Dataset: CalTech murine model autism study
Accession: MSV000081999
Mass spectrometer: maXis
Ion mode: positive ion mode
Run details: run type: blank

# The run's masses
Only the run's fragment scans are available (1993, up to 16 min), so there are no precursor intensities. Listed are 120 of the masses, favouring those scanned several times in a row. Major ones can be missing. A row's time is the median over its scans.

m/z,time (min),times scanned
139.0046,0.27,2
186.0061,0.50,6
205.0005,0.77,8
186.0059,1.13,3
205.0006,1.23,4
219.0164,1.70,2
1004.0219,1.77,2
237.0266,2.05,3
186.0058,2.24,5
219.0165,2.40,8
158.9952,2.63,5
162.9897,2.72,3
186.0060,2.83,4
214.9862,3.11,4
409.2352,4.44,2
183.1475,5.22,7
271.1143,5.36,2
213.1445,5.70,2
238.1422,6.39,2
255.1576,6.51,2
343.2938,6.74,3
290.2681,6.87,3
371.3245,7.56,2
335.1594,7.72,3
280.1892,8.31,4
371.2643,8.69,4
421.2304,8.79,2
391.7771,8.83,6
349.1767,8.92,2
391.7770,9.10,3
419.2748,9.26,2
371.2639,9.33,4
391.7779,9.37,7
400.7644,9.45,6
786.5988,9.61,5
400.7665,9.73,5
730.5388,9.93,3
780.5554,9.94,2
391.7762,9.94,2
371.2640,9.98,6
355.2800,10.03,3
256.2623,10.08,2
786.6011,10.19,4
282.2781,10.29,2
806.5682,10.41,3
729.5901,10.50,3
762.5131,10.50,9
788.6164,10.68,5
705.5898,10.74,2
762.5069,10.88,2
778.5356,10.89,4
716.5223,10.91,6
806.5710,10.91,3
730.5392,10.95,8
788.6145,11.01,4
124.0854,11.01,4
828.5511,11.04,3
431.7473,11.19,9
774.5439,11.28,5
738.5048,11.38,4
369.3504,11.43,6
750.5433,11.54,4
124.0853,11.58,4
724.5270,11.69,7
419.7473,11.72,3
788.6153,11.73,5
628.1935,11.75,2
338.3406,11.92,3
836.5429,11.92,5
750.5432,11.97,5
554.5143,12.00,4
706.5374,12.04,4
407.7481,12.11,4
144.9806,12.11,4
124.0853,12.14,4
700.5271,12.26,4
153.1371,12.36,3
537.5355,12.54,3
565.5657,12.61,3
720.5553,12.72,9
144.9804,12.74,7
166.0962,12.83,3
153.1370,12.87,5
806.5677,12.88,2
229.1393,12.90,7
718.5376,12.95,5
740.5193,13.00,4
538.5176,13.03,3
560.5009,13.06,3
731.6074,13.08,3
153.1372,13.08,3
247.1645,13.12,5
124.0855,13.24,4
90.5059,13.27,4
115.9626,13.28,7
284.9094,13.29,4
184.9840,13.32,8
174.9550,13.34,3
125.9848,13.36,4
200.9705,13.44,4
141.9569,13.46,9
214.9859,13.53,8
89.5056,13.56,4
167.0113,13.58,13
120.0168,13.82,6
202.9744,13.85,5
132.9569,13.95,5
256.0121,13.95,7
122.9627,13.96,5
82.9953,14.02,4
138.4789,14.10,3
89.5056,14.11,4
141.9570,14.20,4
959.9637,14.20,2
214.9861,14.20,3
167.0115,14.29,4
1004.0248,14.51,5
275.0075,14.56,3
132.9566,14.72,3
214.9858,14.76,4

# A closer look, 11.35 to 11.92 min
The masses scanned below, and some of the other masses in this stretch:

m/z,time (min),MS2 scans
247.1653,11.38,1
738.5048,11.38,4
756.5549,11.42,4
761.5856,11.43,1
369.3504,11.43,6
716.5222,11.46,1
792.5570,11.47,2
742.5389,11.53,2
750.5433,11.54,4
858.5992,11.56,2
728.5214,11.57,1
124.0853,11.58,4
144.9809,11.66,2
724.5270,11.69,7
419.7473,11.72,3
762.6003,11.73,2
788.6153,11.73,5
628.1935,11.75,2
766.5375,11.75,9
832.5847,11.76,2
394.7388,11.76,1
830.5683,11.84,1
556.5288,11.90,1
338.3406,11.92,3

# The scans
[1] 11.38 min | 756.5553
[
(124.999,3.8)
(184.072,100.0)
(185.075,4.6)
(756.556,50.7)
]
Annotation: Lipid: PC 34:3 (C42H78NO8P, [M+H]+). Sum composition; the individual chains are not resolved.
Peak formulas, by exact mass: 184.072 = C5H15NO4P+; 756.556 = C42H79NO8P+ (precursor)

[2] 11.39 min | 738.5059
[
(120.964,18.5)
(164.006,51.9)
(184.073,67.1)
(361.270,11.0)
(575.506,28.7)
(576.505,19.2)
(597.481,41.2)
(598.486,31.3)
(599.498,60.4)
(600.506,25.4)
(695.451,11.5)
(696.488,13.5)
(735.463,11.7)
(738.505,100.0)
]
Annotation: The ion is C39H74NNaO8P+. Likely class: Glycerophospholipids. This ion alone may not settle the call.
Peak formulas, by exact mass: 575.506 = C37H67O4+; 597.481 = C37H66NaO4+; 598.486 = C38H64NO4+; 599.498 = C37H68NaO4+; 696.488 = C37H72NNaO7P+ loss of C2H2O; 738.505 = C39H74NNaO8P+ (precursor)

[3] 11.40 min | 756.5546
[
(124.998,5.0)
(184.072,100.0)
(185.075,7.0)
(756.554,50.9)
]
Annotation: Level 3: PC 34:3 | C42H78NO8P | [M+H]+. Only the total of carbons and double bonds is known.
Peak formulas, by exact mass: 184.072 = C5H15NO4P+; 756.554 = C42H79NO8P+ (precursor)

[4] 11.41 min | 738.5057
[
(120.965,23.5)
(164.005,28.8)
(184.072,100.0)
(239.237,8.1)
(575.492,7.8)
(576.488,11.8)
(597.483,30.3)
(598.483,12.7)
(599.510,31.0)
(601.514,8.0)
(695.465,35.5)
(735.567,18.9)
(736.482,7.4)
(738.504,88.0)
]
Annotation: The ion is C39H74NNaO8P+. Likely class: Glycerophospholipids. This ion alone may not settle the call.
Peak formulas, by exact mass: 239.237 = C16H31O+; 597.483 = C37H66NaO4+; 695.465 = C37H69NaO8P+ loss of C2H5N; 738.504 = C39H74NNaO8P+ (precursor)

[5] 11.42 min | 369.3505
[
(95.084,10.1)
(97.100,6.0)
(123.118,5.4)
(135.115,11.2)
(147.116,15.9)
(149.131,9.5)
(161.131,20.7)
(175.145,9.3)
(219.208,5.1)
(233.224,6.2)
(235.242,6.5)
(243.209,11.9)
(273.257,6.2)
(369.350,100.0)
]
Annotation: The ion is C27H45+.
Peak formulas, by exact mass: 97.100 = C7H13+; 147.116 = C11H15+; 149.131 = C11H17+; 161.131 = C12H17+; 233.224 = C17H29+; 235.242 = C17H31+; 243.209 = C18H27+; 273.257 = C20H33+ loss of C7H12; 369.350 = C27H45+ (precursor)

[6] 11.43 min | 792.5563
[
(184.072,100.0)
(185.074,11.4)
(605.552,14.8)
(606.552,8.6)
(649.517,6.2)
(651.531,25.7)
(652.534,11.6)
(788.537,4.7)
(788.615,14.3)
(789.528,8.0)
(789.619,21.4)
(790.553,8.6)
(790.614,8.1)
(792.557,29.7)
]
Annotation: The ion is C45H79NO8P+. Likely class: Glycerophospholipids.
Peak formulas, by exact mass: 184.072 = C5H15NO4P+; 792.557 = C45H79NO8P+ (precursor)

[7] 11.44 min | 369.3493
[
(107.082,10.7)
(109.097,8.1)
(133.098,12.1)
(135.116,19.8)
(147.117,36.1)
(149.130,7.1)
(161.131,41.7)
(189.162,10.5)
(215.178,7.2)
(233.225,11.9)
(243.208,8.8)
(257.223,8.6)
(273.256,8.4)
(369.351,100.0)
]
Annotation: The ion is C27H45+. Likely class: Steroids and steroid derivatives.
Peak formulas, by exact mass: 135.116 = C10H15+; 147.117 = C11H15+; 161.131 = C12H17+; 189.162 = C14H21+; 215.178 = C16H23+; 233.225 = C17H29+; 273.256 = C20H33+ loss of C7H12; 369.351 = C27H45+ (precursor)

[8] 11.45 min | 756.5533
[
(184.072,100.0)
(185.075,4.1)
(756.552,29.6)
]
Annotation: PC 34:3, C42H78NO8P, [M+H]+; phosphatidylcholine by its class-specific fragments. Sum composition; the individual chains are not resolved.
Peak formulas, by exact mass: 184.072 = C5H15NO4P+; 756.552 = C42H79NO8P+ (precursor)

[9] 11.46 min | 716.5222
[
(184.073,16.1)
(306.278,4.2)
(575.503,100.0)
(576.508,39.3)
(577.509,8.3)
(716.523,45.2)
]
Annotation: The ion is C39H75NO8P+. Likely class: Glycerophospholipids.
Peak formulas, by exact mass: 184.073 = C5H15NO4P+; 306.278 = C20H36NO+; 575.503 = C37H67O4+; 716.523 = C39H75NO8P+ (precursor)

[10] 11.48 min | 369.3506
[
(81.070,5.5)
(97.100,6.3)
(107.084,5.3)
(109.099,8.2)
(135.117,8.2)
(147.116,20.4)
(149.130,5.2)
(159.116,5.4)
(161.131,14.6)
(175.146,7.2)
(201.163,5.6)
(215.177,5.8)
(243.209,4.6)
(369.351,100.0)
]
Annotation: The ion is C27H45+. Likely class: Steroids and steroid derivatives.
Peak formulas, by exact mass: 81.070 = C6H9+; 97.100 = C7H13+; 107.084 = C8H11+; 135.117 = C10H15+; 147.116 = C11H15+; 159.116 = C12H15+; 161.131 = C12H17+; 201.163 = C15H21+; 243.209 = C18H27+; 369.351 = C27H45+ (precursor)

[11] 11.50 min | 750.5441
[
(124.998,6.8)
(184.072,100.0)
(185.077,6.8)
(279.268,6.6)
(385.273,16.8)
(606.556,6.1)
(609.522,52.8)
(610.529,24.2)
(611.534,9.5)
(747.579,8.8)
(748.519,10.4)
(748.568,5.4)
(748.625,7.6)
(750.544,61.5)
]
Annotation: The ion is C43H77NO7P+. Likely class: Glycerophospholipids.
Peak formulas, by exact mass: 184.072 = C5H15NO4P+; 279.268 = C19H35O+; 609.522 = C41H69O3+; 610.529 = C37H73NO3P+; 750.544 = C43H77NO7P+ (precursor)

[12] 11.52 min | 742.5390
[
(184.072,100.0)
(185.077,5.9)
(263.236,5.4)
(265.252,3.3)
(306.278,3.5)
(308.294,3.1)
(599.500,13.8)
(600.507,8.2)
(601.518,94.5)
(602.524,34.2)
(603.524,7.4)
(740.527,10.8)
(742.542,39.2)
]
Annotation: The ion is C41H77NO8P+. Likely class: Glycerophospholipids.
Peak formulas, by exact mass: 184.072 = C5H15NO4P+; 263.236 = C18H31O+; 599.500 = C39H67O4+; 600.507 = C35H71NO4P+; 601.518 = C39H69O4+; 742.542 = C41H77NO8P+ (precursor)

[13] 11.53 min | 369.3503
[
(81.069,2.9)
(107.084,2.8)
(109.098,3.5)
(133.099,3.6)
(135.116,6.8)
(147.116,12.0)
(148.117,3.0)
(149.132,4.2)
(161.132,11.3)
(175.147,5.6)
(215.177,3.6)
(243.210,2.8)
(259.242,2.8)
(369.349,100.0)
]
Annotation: The ion is C27H45+. Likely class: Steroids and steroid derivatives.
Peak formulas, by exact mass: 81.069 = C6H9+; 135.116 = C10H15+; 147.116 = C11H15+; 149.132 = C11H17+; 161.132 = C12H17+; 175.147 = C13H19+; 243.210 = C18H27+; 259.242 = C19H31+; 369.349 = C27H45+ (precursor)

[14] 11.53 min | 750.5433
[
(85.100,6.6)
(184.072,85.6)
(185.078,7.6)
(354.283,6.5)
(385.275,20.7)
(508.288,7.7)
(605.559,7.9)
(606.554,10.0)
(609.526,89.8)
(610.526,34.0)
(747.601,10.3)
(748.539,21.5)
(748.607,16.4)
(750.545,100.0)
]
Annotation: The ion is C43H77NO7P+. Likely class: Glycerophospholipids.
Peak formulas, by exact mass: 85.100 = C6H13+; 184.072 = C5H15NO4P+; 385.275 = C25H37O3+; 609.526 = C41H69O3+; 750.545 = C43H77NO7P+ (precursor)

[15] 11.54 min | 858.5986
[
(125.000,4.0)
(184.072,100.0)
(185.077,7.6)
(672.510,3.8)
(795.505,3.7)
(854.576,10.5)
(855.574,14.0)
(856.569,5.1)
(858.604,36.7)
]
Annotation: [M+H]+ of PC 42:8, C50H84NO8P.
Peak formulas, by exact mass: 125.000 = C2H6O4P+; 184.072 = C5H15NO4P+; 858.604 = C50H85NO8P+ (precursor)

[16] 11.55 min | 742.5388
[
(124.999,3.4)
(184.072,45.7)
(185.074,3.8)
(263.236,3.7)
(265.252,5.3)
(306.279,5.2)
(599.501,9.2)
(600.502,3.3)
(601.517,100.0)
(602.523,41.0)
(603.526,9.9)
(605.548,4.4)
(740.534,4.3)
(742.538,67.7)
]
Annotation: The ion is C41H77NO8P+. Likely class: Glycerophospholipids.
Peak formulas, by exact mass: 184.072 = C5H15NO4P+; 265.252 = C18H33O+; 306.279 = C20H36NO+; 599.501 = C39H67O4+; 601.517 = C39H69O4+; 605.548 = C39H73O4+

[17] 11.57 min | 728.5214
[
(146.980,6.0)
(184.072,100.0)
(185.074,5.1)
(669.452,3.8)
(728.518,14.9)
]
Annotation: [M+H]+ of PC 32:3, C40H74NO8P.
Peak formulas, by exact mass: 184.072 = C5H15NO4P+; 728.518 = C40H75NO8P+ (precursor)

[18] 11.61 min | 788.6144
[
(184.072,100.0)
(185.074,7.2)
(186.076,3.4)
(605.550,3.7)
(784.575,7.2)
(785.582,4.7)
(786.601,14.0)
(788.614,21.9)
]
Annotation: Lipid: PC 36:1 (C44H86NO8P, [M+H]+).
Peak formulas, by exact mass: 184.072 = C5H15NO4P+; 788.614 = C44H87NO8P+ (precursor)

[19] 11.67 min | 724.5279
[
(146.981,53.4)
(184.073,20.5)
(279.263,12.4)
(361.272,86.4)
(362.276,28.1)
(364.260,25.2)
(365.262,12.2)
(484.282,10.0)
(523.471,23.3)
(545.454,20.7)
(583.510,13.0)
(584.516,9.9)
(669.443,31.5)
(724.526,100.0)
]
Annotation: The ion is C41H75NO7P+. Likely class: Glycerophospholipids.
Peak formulas, by exact mass: 184.073 = C5H15NO4P+; 361.272 = C23H37O3+; 484.282 = C25H43NO6P+; 523.471 = C33H63O4+; 545.454 = C35H61O4+; 583.510 = C39H67O3+; 584.516 = C35H71NO3P+; 724.526 = C41H75NO7P+ (precursor)

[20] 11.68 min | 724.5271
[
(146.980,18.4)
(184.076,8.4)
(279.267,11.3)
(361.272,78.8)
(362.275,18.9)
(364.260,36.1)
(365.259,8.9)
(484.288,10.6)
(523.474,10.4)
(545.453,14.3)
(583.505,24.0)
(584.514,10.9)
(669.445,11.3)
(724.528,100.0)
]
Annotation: The ion is C41H75NO7P+. Likely class: Glycerophospholipids.
Peak formulas, by exact mass: 184.076 = C12H10NO+; 279.267 = C19H35O+; 361.272 = C23H37O3+; 545.453 = C35H61O4+; 583.505 = C39H67O3+; 584.514 = C35H71NO3P+; 724.528 = C41H75NO7P+ (precursor)

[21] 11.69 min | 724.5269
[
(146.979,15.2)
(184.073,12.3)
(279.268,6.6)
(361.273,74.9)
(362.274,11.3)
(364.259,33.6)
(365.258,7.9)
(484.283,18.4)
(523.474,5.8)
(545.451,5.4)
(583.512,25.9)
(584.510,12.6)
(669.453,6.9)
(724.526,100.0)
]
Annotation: The ion is C41H75NO7P+. Likely class: Glycerophospholipids.
Peak formulas, by exact mass: 184.073 = C5H15NO4P+; 279.268 = C19H35O+; 361.273 = C23H37O3+; 364.259 = C18H39NO4P+; 484.283 = C25H43NO6P+; 583.512 = C39H67O3+; 724.526 = C41H75NO7P+ (precursor)

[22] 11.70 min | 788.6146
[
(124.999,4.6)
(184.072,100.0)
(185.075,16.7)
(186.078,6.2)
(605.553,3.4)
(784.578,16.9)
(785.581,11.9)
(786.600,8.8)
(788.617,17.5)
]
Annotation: PC 36:1, C44H86NO8P, [M+H]+; phosphatidylcholine by its class-specific fragments. Sum composition; the individual chains are not resolved.
Peak formulas, by exact mass: 124.999 = C2H6O4P+; 184.072 = C5H15NO4P+; 788.617 = C44H87NO8P+ (precursor)

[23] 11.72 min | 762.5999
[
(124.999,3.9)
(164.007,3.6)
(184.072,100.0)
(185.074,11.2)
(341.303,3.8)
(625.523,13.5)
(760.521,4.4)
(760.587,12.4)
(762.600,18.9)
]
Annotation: [M+H]+ of PC 34:0, C42H84NO8P (rule-based lipid annotation). Only the total of carbons and double bonds is known.
Peak formulas, by exact mass: 184.072 = C5H15NO4P+; 625.523 = C41H69O4+; 762.600 = C42H85NO8P+ (precursor)

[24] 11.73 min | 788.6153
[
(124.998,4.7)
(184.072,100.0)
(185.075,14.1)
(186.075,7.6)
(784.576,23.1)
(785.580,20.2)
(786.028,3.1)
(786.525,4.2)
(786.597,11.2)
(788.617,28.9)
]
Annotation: Fragments are those of a phosphatidylcholine. Mass fits PC 36:1, C44H86NO8P, as [M+H]+.
Peak formulas, by exact mass: 184.072 = C5H15NO4P+; 788.617 = C44H87NO8P+ (precursor)

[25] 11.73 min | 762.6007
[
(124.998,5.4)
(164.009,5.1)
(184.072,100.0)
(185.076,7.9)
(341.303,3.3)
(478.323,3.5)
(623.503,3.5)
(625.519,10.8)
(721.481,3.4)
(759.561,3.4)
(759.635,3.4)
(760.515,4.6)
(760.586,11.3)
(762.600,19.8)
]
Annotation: Level 3: PC 34:0 | C42H84NO8P | [M+H]+. Only the total of carbons and double bonds is known.
Peak formulas, by exact mass: 164.009 = C4H7NO4P+; 184.072 = C5H15NO4P+; 762.600 = C42H85NO8P+ (precursor)

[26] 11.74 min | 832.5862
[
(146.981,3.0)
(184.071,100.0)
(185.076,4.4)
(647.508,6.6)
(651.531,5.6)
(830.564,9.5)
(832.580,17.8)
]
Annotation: Appears at about the same time as scan 18, and together they fit one molecule, C44H86NO8P, as [M+H]+ there and [M+2Na-H]+ here. Without that clue: Likely formula C48H82NO8P ([M+H]+, ion C48H83NO8P+). Likely class: Glycerophospholipids.
Peak formulas, by exact mass: 184.071 = C5H15NO4P+; 832.580 = C48H83NO8P+ (precursor)

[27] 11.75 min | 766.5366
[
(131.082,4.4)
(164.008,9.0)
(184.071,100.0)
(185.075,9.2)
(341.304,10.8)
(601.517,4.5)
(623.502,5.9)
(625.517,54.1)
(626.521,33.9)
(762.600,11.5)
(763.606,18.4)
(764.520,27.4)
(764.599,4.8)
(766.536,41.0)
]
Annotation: The ion is C43H77NO8P+. Likely class: Glycerophospholipids.
Peak formulas, by exact mass: 184.071 = C5H15NO4P+; 341.304 = C21H41O3+; 601.517 = C39H69O4+; 625.517 = C41H69O4+; 626.521 = C37H73NO4P+; 766.536 = C43H77NO8P+ (precursor)

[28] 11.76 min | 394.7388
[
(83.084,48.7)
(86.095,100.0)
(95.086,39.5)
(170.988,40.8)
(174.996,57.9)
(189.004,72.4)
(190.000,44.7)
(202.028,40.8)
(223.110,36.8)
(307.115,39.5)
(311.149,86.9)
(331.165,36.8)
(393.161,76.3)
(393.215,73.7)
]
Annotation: Formula: undetermined. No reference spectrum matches.

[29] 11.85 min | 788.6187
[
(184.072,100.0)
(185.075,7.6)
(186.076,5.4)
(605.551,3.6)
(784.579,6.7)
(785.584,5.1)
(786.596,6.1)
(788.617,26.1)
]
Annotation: Lipid: PC 36:1 (C44H86NO8P, [M+H]+).
Peak formulas, by exact mass: 184.072 = C5H15NO4P+; 788.617 = C44H87NO8P+ (precursor)

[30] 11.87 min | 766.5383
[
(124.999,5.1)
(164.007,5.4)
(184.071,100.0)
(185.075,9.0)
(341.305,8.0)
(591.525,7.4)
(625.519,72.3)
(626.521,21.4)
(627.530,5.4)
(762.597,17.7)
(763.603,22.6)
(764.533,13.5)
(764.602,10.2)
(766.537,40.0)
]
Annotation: The ion is C43H77NO8P+. Likely class: Glycerophospholipids.
Peak formulas, by exact mass: 124.999 = C2H6O4P+; 184.071 = C5H15NO4P+; 341.305 = C21H41O3+; 625.519 = C41H69O4+; 766.537 = C43H77NO8P+ (precursor)

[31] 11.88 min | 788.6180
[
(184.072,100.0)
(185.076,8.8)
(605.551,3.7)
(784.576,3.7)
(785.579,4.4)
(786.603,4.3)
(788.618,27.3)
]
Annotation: PC 36:1, C44H86NO8P, [M+H]+; phosphatidylcholine by its class-specific fragments. Only the total of carbons and double bonds is known.
Peak formulas, by exact mass: 184.072 = C5H15NO4P+; 788.618 = C44H87NO8P+ (precursor)

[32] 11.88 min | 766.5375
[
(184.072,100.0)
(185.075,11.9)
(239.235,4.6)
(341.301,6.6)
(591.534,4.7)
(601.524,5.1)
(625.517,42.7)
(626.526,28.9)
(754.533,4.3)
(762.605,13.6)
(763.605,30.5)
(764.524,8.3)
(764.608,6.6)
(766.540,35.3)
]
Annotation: The ion is C43H77NO8P+. Likely class: Glycerophospholipids.
Peak formulas, by exact mass: 184.072 = C5H15NO4P+; 239.235 = C16H31O+; 591.534 = C38H71O4+; 625.517 = C41H69O4+; 626.526 = C37H73NO4P+; 766.540 = C43H77NO8P+ (precursor)

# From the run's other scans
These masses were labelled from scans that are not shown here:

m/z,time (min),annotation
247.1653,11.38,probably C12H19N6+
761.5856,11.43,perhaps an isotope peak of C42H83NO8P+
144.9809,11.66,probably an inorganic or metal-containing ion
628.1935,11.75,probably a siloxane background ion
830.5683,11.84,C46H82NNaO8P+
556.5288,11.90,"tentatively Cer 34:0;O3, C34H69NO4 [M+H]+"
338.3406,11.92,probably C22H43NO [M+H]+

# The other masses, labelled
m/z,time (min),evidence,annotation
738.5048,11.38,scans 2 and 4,probably C39H74NNaO8P+
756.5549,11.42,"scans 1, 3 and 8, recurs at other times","PC 34:3, C42H78NO8P [M+H]+ (perhaps background, or a peak's tail)"
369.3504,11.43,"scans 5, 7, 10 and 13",C27H45+
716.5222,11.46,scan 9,C39H75NO8P+
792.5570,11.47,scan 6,C45H79NO8P+
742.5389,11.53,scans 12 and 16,C41H77NO8P+
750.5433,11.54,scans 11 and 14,C43H77NO7P+
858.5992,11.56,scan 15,"PC 42:8, C50H84NO8P [M+H]+"
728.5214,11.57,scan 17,"PC 32:3, C40H74NO8P [M+H]+"
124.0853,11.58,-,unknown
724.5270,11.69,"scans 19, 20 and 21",C41H75NO7P+
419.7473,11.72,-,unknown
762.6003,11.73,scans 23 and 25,"PC 34:0, C42H84NO8P [M+H]+"
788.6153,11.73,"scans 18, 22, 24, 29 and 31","PC 36:1, C44H86NO8P [M+H]+"
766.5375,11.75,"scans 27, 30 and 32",C43H77NO8P+
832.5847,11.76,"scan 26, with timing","probably C48H82NO8P [M+H]+, though it may just be [M+2Na-H]+ of the molecule that gives 788.6153 (PC 36:1)"
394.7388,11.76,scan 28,unknown